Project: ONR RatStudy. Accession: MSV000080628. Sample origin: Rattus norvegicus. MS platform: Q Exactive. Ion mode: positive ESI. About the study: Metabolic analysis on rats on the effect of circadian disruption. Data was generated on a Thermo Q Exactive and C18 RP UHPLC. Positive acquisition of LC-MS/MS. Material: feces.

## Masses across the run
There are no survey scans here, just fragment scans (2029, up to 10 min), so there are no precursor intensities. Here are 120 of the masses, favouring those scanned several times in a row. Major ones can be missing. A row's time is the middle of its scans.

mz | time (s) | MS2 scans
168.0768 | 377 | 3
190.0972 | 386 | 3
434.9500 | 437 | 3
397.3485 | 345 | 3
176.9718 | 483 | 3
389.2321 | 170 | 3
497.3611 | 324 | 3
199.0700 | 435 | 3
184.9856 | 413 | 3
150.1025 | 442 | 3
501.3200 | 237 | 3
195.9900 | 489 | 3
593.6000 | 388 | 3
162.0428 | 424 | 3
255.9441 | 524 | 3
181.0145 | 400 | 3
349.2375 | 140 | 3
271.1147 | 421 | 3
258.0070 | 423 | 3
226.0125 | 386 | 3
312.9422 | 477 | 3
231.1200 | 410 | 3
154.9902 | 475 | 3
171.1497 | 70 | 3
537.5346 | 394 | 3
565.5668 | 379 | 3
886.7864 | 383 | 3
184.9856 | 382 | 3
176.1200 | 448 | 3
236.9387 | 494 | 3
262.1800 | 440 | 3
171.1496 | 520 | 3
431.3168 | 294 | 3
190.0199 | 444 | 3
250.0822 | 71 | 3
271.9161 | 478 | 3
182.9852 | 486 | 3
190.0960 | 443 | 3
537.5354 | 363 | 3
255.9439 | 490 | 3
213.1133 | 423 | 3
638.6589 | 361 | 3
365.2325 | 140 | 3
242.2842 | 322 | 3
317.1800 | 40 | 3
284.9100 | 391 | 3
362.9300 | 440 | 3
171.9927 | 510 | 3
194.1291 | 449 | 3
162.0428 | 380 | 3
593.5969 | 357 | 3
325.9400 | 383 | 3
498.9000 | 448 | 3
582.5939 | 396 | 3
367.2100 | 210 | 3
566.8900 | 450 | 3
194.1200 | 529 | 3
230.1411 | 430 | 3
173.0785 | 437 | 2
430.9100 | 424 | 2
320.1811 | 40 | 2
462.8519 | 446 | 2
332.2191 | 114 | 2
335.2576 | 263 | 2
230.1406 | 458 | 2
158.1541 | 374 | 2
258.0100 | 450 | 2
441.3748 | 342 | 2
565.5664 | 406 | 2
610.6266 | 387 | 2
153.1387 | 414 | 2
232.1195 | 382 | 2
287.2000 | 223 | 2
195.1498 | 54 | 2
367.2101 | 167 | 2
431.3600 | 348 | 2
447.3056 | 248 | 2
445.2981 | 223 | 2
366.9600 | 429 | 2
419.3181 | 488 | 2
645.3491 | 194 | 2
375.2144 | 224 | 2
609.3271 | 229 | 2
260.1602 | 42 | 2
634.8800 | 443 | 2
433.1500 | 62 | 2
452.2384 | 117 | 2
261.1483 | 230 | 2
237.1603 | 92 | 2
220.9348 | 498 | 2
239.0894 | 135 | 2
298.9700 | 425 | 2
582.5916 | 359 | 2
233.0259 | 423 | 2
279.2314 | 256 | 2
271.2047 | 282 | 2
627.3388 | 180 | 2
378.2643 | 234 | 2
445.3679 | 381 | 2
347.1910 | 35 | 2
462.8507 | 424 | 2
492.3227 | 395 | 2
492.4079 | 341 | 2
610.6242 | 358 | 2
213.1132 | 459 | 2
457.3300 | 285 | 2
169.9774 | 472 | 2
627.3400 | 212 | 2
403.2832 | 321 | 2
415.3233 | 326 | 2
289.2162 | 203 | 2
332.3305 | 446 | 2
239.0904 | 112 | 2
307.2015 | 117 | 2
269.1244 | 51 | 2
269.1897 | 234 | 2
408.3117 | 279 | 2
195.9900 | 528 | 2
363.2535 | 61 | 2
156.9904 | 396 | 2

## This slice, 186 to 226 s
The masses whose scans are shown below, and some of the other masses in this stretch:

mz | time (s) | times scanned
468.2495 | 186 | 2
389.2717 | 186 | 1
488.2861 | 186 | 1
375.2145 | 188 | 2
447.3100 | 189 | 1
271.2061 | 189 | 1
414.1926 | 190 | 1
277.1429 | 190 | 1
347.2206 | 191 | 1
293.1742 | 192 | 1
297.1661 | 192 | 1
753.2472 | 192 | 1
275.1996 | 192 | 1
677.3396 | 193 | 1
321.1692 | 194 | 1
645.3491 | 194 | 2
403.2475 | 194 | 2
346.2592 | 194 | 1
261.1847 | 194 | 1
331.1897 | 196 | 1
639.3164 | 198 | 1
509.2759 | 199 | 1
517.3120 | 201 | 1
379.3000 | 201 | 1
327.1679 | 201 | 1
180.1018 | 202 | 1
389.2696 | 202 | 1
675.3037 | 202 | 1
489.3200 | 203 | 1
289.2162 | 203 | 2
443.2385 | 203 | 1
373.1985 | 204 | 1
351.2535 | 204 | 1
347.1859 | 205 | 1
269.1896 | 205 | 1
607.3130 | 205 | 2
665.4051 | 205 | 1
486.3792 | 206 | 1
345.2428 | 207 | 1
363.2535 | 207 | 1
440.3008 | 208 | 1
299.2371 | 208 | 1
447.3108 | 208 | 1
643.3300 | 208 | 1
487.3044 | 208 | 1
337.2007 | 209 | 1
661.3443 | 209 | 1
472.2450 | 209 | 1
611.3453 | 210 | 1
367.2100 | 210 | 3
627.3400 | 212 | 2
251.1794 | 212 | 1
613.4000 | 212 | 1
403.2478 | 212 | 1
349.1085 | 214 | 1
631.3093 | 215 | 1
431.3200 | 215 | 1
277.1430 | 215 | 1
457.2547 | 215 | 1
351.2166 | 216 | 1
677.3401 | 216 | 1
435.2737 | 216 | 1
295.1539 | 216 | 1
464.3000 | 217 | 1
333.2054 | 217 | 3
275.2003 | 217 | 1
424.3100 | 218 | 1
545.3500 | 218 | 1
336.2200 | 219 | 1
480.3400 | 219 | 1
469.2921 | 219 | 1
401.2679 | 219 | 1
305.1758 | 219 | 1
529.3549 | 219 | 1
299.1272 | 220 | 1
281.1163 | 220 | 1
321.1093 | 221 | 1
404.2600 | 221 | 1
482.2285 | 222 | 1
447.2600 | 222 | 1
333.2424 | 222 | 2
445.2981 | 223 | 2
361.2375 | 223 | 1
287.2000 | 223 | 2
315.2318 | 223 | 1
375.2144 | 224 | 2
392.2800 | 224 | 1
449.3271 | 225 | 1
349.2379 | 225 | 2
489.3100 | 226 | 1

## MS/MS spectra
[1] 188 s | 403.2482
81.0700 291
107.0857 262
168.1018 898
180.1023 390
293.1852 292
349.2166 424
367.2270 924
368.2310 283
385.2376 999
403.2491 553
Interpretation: Likely formula C24H34O5 ([M+H]+, ion C24H35O5+). (p = 0.82). Class: Steroids and steroid derivatives.
Possible structures for C24H34O5 [M+H]+ (probability): CC(CCC(=O)O)C1CCC2C3CC(=O)C4CC(=O)CCC4(C)C3CC(=O)C12C: 0.05; Dehydrocholic acid, CC(CCC(=O)O)C1CCC2C3C(=O)CC4CC(=O)CCC4(C)C3CC(=O)C12C: 0.04; 3,12,15-Trioxo-5beta-cholan-24-oic Acid, CC(CCC(=O)O)C1CC(=O)C2C3CCC4CC(=O)CCC4(C)C3CC(=O)C12C: 0.03; other: 0.88
Peaks: 81.0700 C6H9+; 107.0857 C8H11+; 349.2166 C24H29O2+; 367.2270 C24H31O3+; 385.2376 C24H33O4+; 403.2491 precursor

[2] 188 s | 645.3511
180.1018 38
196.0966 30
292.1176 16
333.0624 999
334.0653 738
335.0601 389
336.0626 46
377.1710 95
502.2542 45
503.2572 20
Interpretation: Likely formula C33H48N4O9 ([M+H]+, ion C33H49N4O9+). A better scan would help confirm this. (p = 0.71).
Peaks: 377.1710 C19H25N2O6+; 502.2542 C26H36N3O7+

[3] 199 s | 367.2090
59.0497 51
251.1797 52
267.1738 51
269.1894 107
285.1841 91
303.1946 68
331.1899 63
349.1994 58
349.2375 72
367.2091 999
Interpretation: Best ion formula, uncertain: C20H31O6+. A better scan would help confirm this. (p = 0.87).
Peaks: 59.0497 C3H7O+; 251.1797 C19H23+; 267.1738 C19H23O+; 269.1894 C19H25O+; 285.1841 C19H25O2+; 303.1946 C19H27O3+; 331.1899 C20H27O4+; 349.1994 C20H29O5+; 367.2091 precursor

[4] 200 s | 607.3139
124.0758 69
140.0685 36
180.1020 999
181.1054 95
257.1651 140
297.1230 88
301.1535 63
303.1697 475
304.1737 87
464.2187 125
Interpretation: Likely formula C33H42N4O7 ([M+H]+, ion C33H43N4O7+). (p = 0.87). Class: Tetrapyrroles and derivatives.
Peaks: 124.0758 C7H10NO+; 180.1020 C10H14NO2+; 257.1651 C16H21N2O+; 297.1230 C17H17N2O3+; 301.1535 C17H21N2O3+; 303.1697 C17H23N2O3+; 464.2187 C26H30N3O5+

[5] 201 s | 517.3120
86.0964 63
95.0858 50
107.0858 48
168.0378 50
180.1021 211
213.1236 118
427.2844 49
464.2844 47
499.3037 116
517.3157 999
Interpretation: Candidate ion formulas, none certain: C25H45N2O9+, score 0.55. The first would be C25H44N2O9 as [M+H]+. Under C25H45N2O9+: peaks explained: 499.3037 C25H43N2O8+, 464.2844 C22H42NO9+, 213.1236 C10H17N2O3+, 180.1021 C10H14NO2+, 107.0858 C8H11+, 95.0858 C7H11+, 86.0964 C5H12N+. Neutral losses: H2O to 499.3037.

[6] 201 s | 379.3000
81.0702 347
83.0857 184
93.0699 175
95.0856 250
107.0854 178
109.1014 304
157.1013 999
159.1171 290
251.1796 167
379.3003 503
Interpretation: Composition C27H39O+; not identified further. (p = 0.99). Class: Steroids and steroid derivatives.
Peaks: 81.0702 C6H9+; 83.0857 C6H11+; 93.0699 C7H9+; 95.0856 C7H11+; 107.0854 C8H11+; 109.1014 C8H13+; 157.1013 C12H13+; 159.1171 C12H15+; 251.1796 C19H23+; 379.3003 precursor

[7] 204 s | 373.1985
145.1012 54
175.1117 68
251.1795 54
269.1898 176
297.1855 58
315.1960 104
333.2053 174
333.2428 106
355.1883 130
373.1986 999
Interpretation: Likely formula C20H30O5 ([M+Na]+, ion C20H30NaO5+). (p = 0.95).
Peaks: 145.1012 C11H13+; 175.1117 C12H15O+; 251.1795 C19H23+; 297.1855 C20H25O2+; 315.1960 C20H27O3+; 355.1883 C20H28NaO4+; 373.1986 precursor

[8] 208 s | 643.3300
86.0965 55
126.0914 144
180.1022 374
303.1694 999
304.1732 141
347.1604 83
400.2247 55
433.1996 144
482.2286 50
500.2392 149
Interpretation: Likely formula C33H46N4O9 ([M+H]+, ion C33H47N4O9+). (p = 0.80).
Peaks: 86.0965 C5H12N+; 126.0914 C7H12NO+; 180.1022 C10H14NO2+; 303.1694 C17H23N2O3+; 347.1604 C18H23N2O5+; 482.2286 C26H32N3O6+; 500.2392 C26H34N3O7+

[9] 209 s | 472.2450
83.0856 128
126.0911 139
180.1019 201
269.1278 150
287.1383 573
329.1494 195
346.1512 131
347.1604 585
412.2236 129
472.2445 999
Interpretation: Best ion formula, uncertain: C25H34N3O6+. (p = 0.59).
Peaks: 83.0856 C6H11+; 126.0911 C7H12NO+; 180.1019 C10H14NO2+; 269.1278 C16H17N2O2+; 287.1383 C16H19N2O3+; 329.1494 C18H21N2O4+; 346.1512 C18H22N2O5+•; 347.1604 C18H23N2O5+; 412.2236 C23H30N3O4+; 472.2445 precursor

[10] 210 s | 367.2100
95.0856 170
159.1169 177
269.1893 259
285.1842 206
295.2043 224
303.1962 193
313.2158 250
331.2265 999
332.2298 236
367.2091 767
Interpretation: Likely formula C20H30O6 ([M+H]+, ion C20H31O6+). A better scan would help confirm this. (p = 0.70).
Peaks: 95.0856 C7H11+; 159.1169 C12H15+; 269.1893 C19H25O+; 285.1842 C19H25O2+; 303.1962 C19H27O3+; 367.2091 precursor

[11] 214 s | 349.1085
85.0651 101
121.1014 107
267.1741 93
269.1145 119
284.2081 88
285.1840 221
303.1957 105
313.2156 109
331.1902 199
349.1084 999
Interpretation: Likely formula C16H22O5S ([M+Na]+, ion C16H22NaO5S+). (p = 0.91).
Peaks: 85.0651 C5H9O+; 121.1014 C9H13+; 269.1145 C15H18NaO3+; 349.1084 precursor

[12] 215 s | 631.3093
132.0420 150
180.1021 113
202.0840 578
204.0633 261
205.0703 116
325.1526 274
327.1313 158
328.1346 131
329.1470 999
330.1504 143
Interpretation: Best ion formula, uncertain: C33H44N4NaO7+. (p = 0.51).
Possible structures for C33H44N4O7 [M+Na]+ (probability): CCC1=C(C)C(Cc2[nH]c(Cc3[nH]c(CC4NC(=O)C(C)=C4CCO)c(C)c3CCC(=O)O)c(CCC(=O)O)c2C)NC1=O: 0.25; other: 0.75
Peaks: 132.0420 C6H7NNaO+; 180.1021 C10H14NO2+; 202.0840 C10H13NNaO2+; 204.0633 C9H11NNaO3+

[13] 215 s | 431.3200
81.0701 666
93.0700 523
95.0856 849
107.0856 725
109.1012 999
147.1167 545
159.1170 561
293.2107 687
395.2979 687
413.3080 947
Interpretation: Neutral losses: H2O to 413.3080, 2 H2O to 395.2979. Fragments with one fitting formula: 159.1170 C12H15+, 147.1167 C11H15+, 109.1012 C8H13+, 107.0856 C8H11+, 95.0856 C7H11+, 93.0700 C7H9+, 81.0701 C6H9+.

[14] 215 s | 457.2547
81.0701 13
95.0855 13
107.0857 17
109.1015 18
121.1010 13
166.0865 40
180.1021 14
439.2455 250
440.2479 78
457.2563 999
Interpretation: Likely formula C25H38O6 ([M+Na]+, ion C25H38NaO6+). (p = 0.90). Class: Prenol lipids.
Peaks: 81.0701 C6H9+; 95.0855 C7H11+; 107.0857 C8H11+; 109.1015 C8H13+; 121.1010 C9H13+; 439.2455 C25H36NaO5+; 457.2563 precursor

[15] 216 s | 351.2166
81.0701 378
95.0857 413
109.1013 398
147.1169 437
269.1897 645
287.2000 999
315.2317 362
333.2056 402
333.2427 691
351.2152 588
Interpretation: Best ion formula, uncertain: C20H31O5+. A better scan would help confirm this. (p = 0.81).
Peaks: 81.0701 C6H9+; 95.0857 C7H11+; 109.1013 C8H13+; 147.1169 C11H15+; 269.1897 C19H25O+; 287.2000 C19H27O2+; 333.2056 C20H29O4+; 351.2152 precursor

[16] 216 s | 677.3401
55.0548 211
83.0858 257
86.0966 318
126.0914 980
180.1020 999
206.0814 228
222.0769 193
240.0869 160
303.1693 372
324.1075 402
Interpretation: Fragments with one fitting formula: 86.0966 C5H12N+, 83.0858 C6H11+, 55.0548 C4H7+. Commonly read as 86.0966 (leucine or isoleucine immonium), though other structures fit.

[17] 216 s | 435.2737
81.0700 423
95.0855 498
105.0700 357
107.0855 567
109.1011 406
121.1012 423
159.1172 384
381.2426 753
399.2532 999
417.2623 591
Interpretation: Appears at about the same time as scan 14, and together they fit one molecule, C25H38O6, as [M+Na]+ there and [M+H]+ here. So this ion is probably C25H39O6+.
Peaks: 81.0700 C6H9+; 95.0855 C7H11+; 105.0700 C8H9+; 107.0855 C8H11+; 109.1011 C8H13+; 121.1012 C9H13+; 159.1172 C12H15+; 381.2426 C25H33O3+; 399.2532 C25H35O4+; 417.2623 C25H37O5+

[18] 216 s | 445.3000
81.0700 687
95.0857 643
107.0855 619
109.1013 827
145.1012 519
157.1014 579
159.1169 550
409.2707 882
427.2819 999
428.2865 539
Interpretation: Fragments with one fitting formula: 159.1169 C12H15+, 157.1014 C12H13+, 145.1012 C11H13+, 109.1013 C8H13+, 107.0855 C8H11+, 95.0857 C7H11+, 81.0700 C6H9+.

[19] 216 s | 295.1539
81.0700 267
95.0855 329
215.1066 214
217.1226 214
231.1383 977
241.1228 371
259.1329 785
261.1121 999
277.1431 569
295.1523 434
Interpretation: Likely formula C16H22O5 ([M+H]+, ion C16H23O5+). (p = 0.90).
Peaks: 81.0700 C6H9+; 95.0855 C7H11+; 215.1066 C14H15O2+; 217.1226 C14H17O2+; 231.1383 C15H19O2+; 241.1228 C16H17O2+; 259.1329 C16H19O3+; 261.1121 C15H17O4+; 277.1431 C16H21O4+; 295.1523 precursor

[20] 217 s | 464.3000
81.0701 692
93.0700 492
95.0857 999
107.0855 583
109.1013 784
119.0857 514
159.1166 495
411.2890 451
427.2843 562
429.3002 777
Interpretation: Composition C26H42NO6+; not identified further. (p = 0.95).
Peaks: 81.0701 C6H9+; 93.0700 C7H9+; 95.0857 C7H11+; 107.0855 C8H11+; 109.1013 C8H13+; 119.0857 C9H11+; 159.1166 C12H15+

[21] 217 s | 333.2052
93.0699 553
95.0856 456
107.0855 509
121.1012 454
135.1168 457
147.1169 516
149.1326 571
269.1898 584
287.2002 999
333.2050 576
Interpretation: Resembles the [M+H-H2O]+ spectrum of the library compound (C=C1CCC2C(C)(C(=O)O)CCCC2(C)C1CCC(=CCO)CO, m/z 319.2268); the precursor differs by +O -H2. 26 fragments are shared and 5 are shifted. That gives C20H29O4+. The link is tentative.
Peaks: 93.0699 C7H9+; 95.0856 C7H11+; 107.0855 C8H11+; 121.1012 C9H13+; 135.1168 C10H15+; 147.1169 C11H15+; 149.1326 C11H17+; 269.1898 C19H25O+; 287.2002 C19H27O2+; 333.2050 precursor

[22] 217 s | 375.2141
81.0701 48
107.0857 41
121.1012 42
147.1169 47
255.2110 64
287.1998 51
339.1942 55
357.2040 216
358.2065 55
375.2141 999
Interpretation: Best ion formula, uncertain: C20H32NaO5+. (p = 0.66).
Possible structures for C20H32O5 [M+Na]+ (probability): Thromboxane A2, CCCCCC(O)C=CC1OC2CC(O2)C1CC=CCCCC(=O)O: 0.25; Levuglandin D2, CCCCCC(O)C=CC(C(C)=O)C(C=O)CC=CCCCC(=O)O: 0.05; other: 0.70
Peaks: 81.0701 C6H9+; 107.0857 C8H11+; 121.1012 C9H13+; 147.1169 C11H15+; 255.2110 C19H27+; 357.2040 C20H30NaO4+; 375.2141 precursor

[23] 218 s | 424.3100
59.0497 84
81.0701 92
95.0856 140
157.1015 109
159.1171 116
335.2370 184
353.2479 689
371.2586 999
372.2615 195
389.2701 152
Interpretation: Fragments with one fitting formula: 159.1171 C12H15+, 157.1015 C12H13+, 95.0856 C7H11+, 81.0701 C6H9+, 59.0497 C3H7O+.

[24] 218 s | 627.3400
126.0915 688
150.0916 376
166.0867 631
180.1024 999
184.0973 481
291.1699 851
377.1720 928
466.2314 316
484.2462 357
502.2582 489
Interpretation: Likely formula C33H46N4O8 ([M+H]+, ion C33H47N4O8+). (p = 0.77). Class: Tetrapyrroles and derivatives.
Peaks: 126.0915 C7H12NO+; 150.0916 C9H12NO+; 166.0867 C9H12NO2+; 180.1024 C10H14NO2+; 184.0973 C9H14NO3+; 291.1699 C16H23N2O3+; 377.1720 C19H25N2O6+

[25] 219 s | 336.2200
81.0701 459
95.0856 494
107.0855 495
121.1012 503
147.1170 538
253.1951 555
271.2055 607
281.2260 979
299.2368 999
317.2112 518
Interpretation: Fragments with one fitting formula: 147.1170 C11H15+, 121.1012 C9H13+, 107.0855 C8H11+, 95.0856 C7H11+, 81.0701 C6H9+.

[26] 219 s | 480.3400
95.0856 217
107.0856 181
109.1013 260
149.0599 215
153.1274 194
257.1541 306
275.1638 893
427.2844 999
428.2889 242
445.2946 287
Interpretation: Fragments with one fitting formula: 109.1013 C8H13+, 107.0856 C8H11+, 95.0856 C7H11+.

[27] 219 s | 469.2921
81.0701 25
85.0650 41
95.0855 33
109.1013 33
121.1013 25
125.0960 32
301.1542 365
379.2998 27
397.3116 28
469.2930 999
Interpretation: Composition C27H42NaO5+; not identified further. A better scan would help confirm this.

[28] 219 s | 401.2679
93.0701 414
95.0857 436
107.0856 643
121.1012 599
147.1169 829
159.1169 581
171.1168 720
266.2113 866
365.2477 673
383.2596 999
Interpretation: Likely formula C25H36O4 ([M+H]+, ion C25H37O4+). (p = 0.75).
Peaks: 93.0701 C7H9+; 95.0857 C7H11+; 107.0856 C8H11+; 121.1012 C9H13+; 147.1169 C11H15+; 159.1169 C12H15+; 171.1168 C13H15+; 365.2477 C25H33O2+; 383.2596 C25H35O3+

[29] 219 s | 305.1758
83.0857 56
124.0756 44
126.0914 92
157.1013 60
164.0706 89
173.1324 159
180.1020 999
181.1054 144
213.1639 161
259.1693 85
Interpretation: Composition C18H25O4+; not identified further. A better scan would help confirm this. Some main peaks are unassigned, so the spectrum may be mixed.

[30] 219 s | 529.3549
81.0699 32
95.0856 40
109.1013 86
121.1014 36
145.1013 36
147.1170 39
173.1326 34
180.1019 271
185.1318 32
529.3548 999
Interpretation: Fragments with one fitting formula: 173.1326 C13H17+, 147.1170 C11H15+, 145.1013 C11H13+, 121.1014 C9H13+, 109.1013 C8H13+, 95.0856 C7H11+, 81.0699 C6H9+.

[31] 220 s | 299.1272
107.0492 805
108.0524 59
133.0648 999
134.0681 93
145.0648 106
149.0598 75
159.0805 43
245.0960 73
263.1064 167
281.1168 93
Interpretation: [M+H]+ of Enterolactone (C18H18O4); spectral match. O=C1OCC(Cc2cccc(O)c2)C1Cc1cccc(O)c1. Class: Furanoid lignans.
Peaks: 107.0492 C7H7O+; 133.0648 C9H9O+; 145.0648 C10H9O+; 149.0598 C9H9O2+; 159.0805 C11H11O+; 245.0960 C18H13O+; 263.1064 C18H15O2+; 281.1168 C18H17O3+

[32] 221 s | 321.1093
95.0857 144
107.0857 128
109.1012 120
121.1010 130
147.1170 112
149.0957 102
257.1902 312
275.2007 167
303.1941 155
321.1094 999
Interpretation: Comes out with scan 31, and together they fit one molecule, C18H18O4, as [M+H]+ there and [M+Na]+ here. That would make the ion C18H18NaO4+.
Peaks: 95.0857 C7H11+; 107.0857 C8H11+; 109.1012 C8H13+; 121.1010 C9H13+; 147.1170 C11H15+; 149.0957 C10H13O+; 321.1094 precursor

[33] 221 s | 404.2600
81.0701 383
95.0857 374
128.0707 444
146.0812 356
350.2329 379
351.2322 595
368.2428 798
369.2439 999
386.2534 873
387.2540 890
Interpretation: Fragments with one fitting formula: 146.0812 C6H12NO3+, 95.0857 C7H11+, 81.0701 C6H9+.

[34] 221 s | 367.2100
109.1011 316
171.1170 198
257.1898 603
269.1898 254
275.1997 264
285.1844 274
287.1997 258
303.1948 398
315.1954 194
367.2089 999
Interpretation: Likely formula C20H30O6 ([M+H]+, ion C20H31O6+). (p = 0.77).
Peaks: 109.1011 C8H13+; 171.1170 C13H15+; 257.1898 C18H25O+; 269.1898 C19H25O+; 275.1997 C18H27O2+; 285.1844 C19H25O2+; 287.1997 C19H27O2+; 303.1948 C19H27O3+; 367.2089 precursor

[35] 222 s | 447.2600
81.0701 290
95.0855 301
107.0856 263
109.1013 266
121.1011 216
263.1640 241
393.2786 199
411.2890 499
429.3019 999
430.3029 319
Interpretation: Fragments with one fitting formula: 121.1011 C9H13+, 109.1013 C8H13+, 107.0856 C8H11+, 95.0855 C7H11+, 81.0701 C6H9+.

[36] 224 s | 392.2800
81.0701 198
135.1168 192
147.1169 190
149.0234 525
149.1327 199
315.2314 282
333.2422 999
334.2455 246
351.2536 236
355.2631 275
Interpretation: Composition C23H38NO4+; not identified further. (p = 0.99). Class: Steroids and steroid derivatives.
Peaks: 81.0701 C6H9+; 135.1168 C10H15+; 147.1169 C11H15+; 149.0234 C8H5O3+; 149.1327 C11H17+; 315.2314 C21H31O2+; 333.2422 C21H33O3+; 351.2536 C21H35O4+

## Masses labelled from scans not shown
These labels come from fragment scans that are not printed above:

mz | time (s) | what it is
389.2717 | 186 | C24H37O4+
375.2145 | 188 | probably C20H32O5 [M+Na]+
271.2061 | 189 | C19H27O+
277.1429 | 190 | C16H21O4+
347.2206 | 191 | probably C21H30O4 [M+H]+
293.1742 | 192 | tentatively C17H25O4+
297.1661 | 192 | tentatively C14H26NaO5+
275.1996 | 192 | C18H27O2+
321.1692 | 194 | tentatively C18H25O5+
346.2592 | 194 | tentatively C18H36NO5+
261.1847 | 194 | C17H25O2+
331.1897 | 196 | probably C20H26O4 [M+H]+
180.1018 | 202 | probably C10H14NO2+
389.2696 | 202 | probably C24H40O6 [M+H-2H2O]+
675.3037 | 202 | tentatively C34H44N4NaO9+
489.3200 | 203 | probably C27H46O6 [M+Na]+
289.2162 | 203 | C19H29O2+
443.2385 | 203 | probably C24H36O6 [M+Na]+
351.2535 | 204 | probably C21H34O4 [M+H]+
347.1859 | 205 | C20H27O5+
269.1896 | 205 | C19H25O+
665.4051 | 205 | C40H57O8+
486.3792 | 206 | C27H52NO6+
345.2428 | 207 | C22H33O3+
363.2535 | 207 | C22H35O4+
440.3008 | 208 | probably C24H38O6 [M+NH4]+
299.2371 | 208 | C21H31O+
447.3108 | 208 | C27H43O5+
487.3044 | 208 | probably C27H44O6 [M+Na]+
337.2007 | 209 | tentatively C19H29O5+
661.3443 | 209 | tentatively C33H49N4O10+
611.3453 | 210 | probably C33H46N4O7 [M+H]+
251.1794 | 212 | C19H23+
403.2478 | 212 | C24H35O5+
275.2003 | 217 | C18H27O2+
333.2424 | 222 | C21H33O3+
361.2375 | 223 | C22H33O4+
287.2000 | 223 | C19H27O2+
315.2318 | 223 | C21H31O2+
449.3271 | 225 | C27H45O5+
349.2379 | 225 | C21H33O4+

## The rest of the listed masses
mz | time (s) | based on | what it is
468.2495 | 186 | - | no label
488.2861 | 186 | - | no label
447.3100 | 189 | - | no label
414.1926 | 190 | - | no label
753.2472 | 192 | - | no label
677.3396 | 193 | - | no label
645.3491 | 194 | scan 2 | probably C33H48N4O9 [M+H]+
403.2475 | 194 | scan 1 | probably C24H34O5 [M+H]+
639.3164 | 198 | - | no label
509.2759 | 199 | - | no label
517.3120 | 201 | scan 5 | no label
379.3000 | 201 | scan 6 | C27H39O+
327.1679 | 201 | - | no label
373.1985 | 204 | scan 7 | probably C20H30O5 [M+Na]+
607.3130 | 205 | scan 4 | probably C33H42N4O7 [M+H]+
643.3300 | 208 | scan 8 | probably C33H46N4O9 [M+H]+
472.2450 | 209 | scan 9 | tentatively C25H34N3O6+
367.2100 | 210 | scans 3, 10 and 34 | probably C20H30O6 [M+H]+
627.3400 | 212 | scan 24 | probably C33H46N4O8 [M+H]+
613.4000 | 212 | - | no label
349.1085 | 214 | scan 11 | probably C16H22O5S [M+Na]+
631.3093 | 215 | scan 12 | tentatively C33H44N4NaO7+
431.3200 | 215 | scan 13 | no label
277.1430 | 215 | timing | probably [M+H-H2O]+ of the molecule that gives 295.1539 (C16H22O5)
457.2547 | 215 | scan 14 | probably C25H38O6 [M+Na]+
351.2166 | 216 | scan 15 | tentatively C20H31O5+
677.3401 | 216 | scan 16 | no label
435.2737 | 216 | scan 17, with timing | probably [M+H]+ of the molecule that gives 457.2547 (C25H38O6)
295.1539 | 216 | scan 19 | probably C16H22O5 [M+H]+
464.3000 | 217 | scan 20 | C26H42NO6+
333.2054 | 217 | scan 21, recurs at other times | C20H29O4+ (perhaps background, or a peak's tail)
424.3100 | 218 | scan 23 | no label
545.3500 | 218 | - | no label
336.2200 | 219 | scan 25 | no label
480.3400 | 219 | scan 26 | no label
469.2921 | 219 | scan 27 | probably C27H42NaO5+
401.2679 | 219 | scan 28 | probably C25H36O4 [M+H]+
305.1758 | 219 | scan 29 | probably C18H25O4+ (the spectrum may be mixed)
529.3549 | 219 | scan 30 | no label
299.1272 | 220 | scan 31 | putatively Enterolactone, C18H18O4 [M+H]+
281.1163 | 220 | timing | probably [M+H-H2O]+ of the molecule that gives 299.1272 (putatively Enterolactone)
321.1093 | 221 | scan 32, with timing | probably [M+Na]+ of the molecule that gives 299.1272 (putatively Enterolactone)
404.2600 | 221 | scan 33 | no label
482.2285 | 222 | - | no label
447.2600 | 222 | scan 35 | no label
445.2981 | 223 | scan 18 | no label
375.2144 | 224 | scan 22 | tentatively C20H32NaO5+
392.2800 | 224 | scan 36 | C23H38NO4+
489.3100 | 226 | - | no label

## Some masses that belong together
- At 215 s, 2 masses probably come from one molecule, C25H38O6: 457.2547 [M+Na]+ and 435.2737 [M+H]+.
- At 216 s, 2 masses probably come from one molecule, C16H22O5: 295.1539 [M+H]+ and 277.1430 [M+H-H2O]+.
- At 220 s, 3 masses probably come from one molecule, putatively Enterolactone (C18H18O4): 299.1272 [M+H]+, 321.1093 [M+Na]+ and 281.1163 [M+H-H2O]+.